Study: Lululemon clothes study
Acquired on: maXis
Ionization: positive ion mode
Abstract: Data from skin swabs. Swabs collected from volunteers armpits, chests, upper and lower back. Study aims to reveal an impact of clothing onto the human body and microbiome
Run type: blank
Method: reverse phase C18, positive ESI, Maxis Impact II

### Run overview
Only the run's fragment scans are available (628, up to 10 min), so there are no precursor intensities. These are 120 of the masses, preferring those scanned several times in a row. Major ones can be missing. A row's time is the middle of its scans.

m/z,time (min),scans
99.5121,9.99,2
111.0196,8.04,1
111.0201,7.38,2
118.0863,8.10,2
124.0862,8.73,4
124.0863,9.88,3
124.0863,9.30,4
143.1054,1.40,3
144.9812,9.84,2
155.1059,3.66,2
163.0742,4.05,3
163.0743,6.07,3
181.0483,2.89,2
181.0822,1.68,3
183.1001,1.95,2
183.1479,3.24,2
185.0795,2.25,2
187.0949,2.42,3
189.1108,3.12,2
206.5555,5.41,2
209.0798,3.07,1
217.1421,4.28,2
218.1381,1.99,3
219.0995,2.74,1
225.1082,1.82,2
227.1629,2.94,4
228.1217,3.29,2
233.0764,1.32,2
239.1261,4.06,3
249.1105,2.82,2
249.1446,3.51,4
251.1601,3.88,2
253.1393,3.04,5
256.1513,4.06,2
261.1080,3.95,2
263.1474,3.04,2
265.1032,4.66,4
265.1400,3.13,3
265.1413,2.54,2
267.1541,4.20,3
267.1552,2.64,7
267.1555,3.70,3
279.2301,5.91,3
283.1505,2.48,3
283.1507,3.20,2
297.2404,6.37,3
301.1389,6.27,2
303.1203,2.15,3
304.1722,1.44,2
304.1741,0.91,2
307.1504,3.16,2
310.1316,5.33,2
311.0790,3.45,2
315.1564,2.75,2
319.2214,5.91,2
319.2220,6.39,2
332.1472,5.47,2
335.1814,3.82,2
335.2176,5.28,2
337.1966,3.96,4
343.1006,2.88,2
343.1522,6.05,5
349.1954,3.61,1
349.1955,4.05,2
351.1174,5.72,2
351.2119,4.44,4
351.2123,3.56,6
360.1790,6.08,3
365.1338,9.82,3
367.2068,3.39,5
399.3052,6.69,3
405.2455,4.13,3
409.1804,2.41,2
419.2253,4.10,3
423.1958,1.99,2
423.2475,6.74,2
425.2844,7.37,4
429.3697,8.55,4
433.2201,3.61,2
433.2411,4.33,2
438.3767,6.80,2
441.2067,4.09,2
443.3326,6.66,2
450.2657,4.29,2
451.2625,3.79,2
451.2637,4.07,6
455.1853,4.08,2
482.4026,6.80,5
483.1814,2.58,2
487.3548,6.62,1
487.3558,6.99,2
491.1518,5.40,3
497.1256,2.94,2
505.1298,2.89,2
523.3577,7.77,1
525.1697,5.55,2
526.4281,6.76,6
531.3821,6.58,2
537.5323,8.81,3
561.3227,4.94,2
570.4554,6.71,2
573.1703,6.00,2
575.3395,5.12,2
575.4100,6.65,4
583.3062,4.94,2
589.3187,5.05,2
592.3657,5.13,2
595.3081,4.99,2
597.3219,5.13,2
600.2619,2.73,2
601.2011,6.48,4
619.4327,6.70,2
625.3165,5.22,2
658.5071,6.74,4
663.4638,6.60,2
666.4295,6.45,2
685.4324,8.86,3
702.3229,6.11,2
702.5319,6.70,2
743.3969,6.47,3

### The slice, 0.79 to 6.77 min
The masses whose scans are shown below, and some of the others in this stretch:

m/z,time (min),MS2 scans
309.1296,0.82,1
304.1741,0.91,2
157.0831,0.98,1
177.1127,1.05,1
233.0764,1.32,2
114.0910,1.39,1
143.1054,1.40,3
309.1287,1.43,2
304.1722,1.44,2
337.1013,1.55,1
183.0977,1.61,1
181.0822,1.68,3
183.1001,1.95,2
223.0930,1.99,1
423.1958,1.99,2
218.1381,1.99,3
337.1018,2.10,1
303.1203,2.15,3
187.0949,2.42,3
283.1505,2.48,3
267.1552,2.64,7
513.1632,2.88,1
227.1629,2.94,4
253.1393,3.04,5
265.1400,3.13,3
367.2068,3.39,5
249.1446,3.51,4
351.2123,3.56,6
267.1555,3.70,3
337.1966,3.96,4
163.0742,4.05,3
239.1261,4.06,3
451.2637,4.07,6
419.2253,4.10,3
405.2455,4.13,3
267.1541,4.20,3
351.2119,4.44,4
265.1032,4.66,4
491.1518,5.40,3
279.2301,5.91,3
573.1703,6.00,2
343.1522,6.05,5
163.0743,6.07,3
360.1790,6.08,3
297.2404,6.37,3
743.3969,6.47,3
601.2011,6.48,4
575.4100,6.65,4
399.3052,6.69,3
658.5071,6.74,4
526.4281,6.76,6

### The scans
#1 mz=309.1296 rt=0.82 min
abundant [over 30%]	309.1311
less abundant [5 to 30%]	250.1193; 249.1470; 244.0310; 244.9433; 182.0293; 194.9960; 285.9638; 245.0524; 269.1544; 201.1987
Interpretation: Tentative composition C14H22NaO6+. Another ion of the same compound would help confirm this.

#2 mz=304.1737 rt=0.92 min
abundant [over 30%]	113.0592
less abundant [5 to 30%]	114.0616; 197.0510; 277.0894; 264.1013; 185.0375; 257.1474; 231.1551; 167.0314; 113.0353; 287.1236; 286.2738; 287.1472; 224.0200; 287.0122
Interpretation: Tentative composition C14H26NO6+. This scan alone may not settle the call. Much of the strong signal is not assigned to this ion.

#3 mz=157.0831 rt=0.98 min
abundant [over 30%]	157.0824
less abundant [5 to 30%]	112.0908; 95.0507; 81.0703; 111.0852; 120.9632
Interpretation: Tentative composition C6H14NaO3+. This scan alone may not settle the call.

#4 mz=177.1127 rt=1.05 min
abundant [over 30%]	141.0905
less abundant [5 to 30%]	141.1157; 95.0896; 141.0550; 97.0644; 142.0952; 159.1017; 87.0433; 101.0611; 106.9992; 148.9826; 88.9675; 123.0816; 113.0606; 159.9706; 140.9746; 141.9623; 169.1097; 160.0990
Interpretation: Tentative composition C8H17O4+. Confidence 0.72.
Peak formulas, by exact mass: 87.0433 C4H7O2+ (C4H10O2 lost); 97.0644 C6H9O+; 101.0611 C5H9O2+ (C3H8O2 lost); 113.0606 C6H9O2+; 123.0816 C8H11O+ (3 H2O lost); 141.0905 C8H13O2+ (2 H2O lost); 159.1017 C8H15O3+ (H2O lost)

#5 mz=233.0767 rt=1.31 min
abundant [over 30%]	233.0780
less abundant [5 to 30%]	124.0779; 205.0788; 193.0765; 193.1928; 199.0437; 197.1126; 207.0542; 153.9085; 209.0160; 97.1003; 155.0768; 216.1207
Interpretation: Tentative composition C11H14NaO4+. This scan alone may not settle the call.

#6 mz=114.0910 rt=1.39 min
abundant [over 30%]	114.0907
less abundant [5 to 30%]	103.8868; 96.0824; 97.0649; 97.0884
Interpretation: Ion C6H12NO+, likely [M+H]+ of C6H11NO; structure open. Confidence 0.89.
Peak formulas, by exact mass: 96.0824 C6H10N+ (H2O lost); 97.0649 C6H9O+ (NH3 lost); 114.0907 C6H12NO+ (precursor)
Candidates for C6H11NO [M+H]+, with the chance of each: 1-amino-2-methylpent-1-en-3-one, CCC(=O)C(C)=CN 7%; 6-oxa-2-azabicyclo[3.2.1]octane, C1CC2CC(CO2)N1 5%; other 88%

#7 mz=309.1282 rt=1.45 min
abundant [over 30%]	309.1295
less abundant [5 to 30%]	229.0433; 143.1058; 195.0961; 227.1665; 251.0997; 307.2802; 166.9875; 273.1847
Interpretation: Tentative composition C14H22NaO6+. Another ion of the same compound would help confirm this.

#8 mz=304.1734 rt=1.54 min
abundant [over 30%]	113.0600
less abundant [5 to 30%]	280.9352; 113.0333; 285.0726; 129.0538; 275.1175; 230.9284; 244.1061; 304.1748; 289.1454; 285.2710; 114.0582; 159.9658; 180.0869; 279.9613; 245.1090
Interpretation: Tentative composition C14H26NO6+. This scan alone may not settle the call.

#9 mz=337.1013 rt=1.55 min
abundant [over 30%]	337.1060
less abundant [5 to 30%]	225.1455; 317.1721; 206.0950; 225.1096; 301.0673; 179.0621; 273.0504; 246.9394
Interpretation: Tentative composition C18H18NaO5+. Another ion of the same compound would help confirm this.

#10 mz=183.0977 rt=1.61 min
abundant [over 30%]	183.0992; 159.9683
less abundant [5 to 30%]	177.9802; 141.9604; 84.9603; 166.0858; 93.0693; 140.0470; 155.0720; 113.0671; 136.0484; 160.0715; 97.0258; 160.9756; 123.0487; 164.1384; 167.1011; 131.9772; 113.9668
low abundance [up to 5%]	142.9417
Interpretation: Tentative composition C6H11N6O+. This scan alone may not settle the call. Much of the strong signal is not assigned to this ion.

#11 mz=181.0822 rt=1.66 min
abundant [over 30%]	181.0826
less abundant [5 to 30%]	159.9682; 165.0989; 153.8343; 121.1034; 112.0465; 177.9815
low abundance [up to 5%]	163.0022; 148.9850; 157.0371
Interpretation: Likely inorganic or metal-containing ion. This scan alone may not settle the call. Confidence 0.71.

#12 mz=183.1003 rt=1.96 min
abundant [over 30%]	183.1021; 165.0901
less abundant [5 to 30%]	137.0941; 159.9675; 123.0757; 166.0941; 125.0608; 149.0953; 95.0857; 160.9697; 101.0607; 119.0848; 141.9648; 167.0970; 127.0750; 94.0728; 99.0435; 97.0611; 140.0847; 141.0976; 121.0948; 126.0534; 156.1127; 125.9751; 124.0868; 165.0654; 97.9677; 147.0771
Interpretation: Tentative composition C10H15O3+.

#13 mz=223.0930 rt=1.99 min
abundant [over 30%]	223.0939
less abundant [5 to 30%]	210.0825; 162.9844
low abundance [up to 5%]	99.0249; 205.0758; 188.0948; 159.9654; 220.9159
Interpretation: Tentative composition C10H16NaO4+. This scan alone may not settle the call.

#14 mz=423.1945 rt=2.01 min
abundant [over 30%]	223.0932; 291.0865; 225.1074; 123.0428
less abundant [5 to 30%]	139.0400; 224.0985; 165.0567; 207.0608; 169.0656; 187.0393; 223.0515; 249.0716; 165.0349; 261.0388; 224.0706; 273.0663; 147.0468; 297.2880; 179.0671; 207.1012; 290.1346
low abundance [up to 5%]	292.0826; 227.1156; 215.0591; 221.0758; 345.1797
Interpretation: Tentative composition C20H32NaO8+. This scan alone may not settle the call. Confidence 0.82.
Peak formulas, by exact mass: 139.0400 C7H7O3+; 169.0656 C12H9O+; 179.0671 C8H12NaO3+; 187.0393 C11H7O3+; 207.0608 C9H12NaO4+; 223.0932 C10H16NaO4+; 225.1074 C10H18NaO4+; 249.0716 C11H14NaO5+; 291.0865 C13H16NaO6+

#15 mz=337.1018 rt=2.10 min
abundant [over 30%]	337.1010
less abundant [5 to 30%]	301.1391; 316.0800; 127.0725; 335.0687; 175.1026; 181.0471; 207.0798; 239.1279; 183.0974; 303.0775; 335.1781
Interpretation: Tentative composition C18H18NaO5+. Another ion of the same compound would help confirm this.

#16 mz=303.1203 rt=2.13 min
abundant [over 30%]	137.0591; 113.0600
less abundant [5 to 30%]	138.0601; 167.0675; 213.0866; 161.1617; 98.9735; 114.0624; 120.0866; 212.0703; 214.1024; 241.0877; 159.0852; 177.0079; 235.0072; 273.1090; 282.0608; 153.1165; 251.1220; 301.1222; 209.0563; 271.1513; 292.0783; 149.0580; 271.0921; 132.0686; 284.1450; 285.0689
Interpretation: The ion is C17H19O5+. This scan alone may not settle the call. Much of the strong signal is not assigned to this ion.

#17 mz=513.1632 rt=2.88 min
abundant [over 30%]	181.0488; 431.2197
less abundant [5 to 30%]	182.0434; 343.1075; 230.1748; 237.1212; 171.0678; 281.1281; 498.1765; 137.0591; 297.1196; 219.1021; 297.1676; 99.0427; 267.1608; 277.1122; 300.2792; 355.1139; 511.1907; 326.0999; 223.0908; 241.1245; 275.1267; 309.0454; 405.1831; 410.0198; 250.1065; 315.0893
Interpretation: Tentative composition C23H29O13+. This scan alone may not settle the call.

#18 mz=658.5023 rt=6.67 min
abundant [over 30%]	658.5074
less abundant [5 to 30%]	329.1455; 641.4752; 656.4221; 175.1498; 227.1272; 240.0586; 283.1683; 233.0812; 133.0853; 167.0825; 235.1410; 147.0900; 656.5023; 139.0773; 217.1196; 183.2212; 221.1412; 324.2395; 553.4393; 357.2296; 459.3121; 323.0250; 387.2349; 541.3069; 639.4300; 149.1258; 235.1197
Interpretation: Tentative composition C33H72NO11+. This scan alone may not settle the call.

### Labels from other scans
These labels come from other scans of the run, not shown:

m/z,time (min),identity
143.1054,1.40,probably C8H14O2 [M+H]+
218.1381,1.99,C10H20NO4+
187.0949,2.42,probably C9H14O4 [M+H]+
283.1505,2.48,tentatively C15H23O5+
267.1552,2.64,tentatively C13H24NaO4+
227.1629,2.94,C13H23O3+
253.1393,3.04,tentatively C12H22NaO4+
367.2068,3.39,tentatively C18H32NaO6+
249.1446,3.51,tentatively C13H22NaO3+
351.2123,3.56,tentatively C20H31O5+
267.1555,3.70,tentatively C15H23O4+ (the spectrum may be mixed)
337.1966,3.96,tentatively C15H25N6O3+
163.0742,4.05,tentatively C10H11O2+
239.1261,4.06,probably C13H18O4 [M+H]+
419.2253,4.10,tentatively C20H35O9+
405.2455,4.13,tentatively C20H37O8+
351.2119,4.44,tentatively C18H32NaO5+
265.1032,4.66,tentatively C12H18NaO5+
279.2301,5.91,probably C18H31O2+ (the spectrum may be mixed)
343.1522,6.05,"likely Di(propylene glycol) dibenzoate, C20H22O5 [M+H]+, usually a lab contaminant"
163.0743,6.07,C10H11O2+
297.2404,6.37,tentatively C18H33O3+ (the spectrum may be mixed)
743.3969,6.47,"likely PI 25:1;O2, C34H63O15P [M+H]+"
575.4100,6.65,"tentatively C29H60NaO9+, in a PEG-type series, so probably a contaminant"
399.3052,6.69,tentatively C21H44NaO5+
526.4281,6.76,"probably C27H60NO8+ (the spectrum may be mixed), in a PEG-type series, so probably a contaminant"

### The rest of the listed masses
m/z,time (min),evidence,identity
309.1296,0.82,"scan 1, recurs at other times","tentatively C14H22NaO6+ (perhaps background, or a peak's tail)"
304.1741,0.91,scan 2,tentatively C14H26NO6+ (the spectrum may be mixed)
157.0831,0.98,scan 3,tentatively C6H14NaO3+
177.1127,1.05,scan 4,tentatively C8H17O4+
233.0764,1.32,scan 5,tentatively C11H14NaO4+
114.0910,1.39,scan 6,probably C6H11NO [M+H]+
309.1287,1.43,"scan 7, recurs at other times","tentatively C14H22NaO6+ (perhaps background, or a peak's tail)"
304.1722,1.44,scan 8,tentatively C14H26NO6+
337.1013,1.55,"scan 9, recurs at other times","tentatively C18H18NaO5+ (perhaps background, or a peak's tail)"
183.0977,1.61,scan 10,tentatively C6H11N6O+ (the spectrum may be mixed)
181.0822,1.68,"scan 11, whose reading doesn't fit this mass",unknown
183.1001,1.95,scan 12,tentatively C10H15O3+
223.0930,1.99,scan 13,tentatively C10H16NaO4+
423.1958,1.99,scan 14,tentatively C20H32NaO8+
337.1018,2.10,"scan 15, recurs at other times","tentatively C18H18NaO5+ (perhaps background, or a peak's tail)"
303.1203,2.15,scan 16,probably C17H19O5+ (the spectrum may be mixed)
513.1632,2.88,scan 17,tentatively C23H29O13+
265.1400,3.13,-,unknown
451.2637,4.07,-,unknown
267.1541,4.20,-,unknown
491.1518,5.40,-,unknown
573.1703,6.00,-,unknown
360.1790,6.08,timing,"probably [M+NH4]+ of the molecule that gives 343.1522 (likely Di(propylene glycol) dibenzoate), usually a lab contaminant"
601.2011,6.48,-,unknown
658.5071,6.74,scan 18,"tentatively C33H72NO11+, in a PEG-type series, so probably a contaminant"

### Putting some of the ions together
- At 6.05 min, 2 masses probably come from one molecule, likely Di(propylene glycol) dibenzoate (C20H22O5), usually a lab contaminant: 343.1522 [M+H]+ and 360.1790 [M+NH4]+.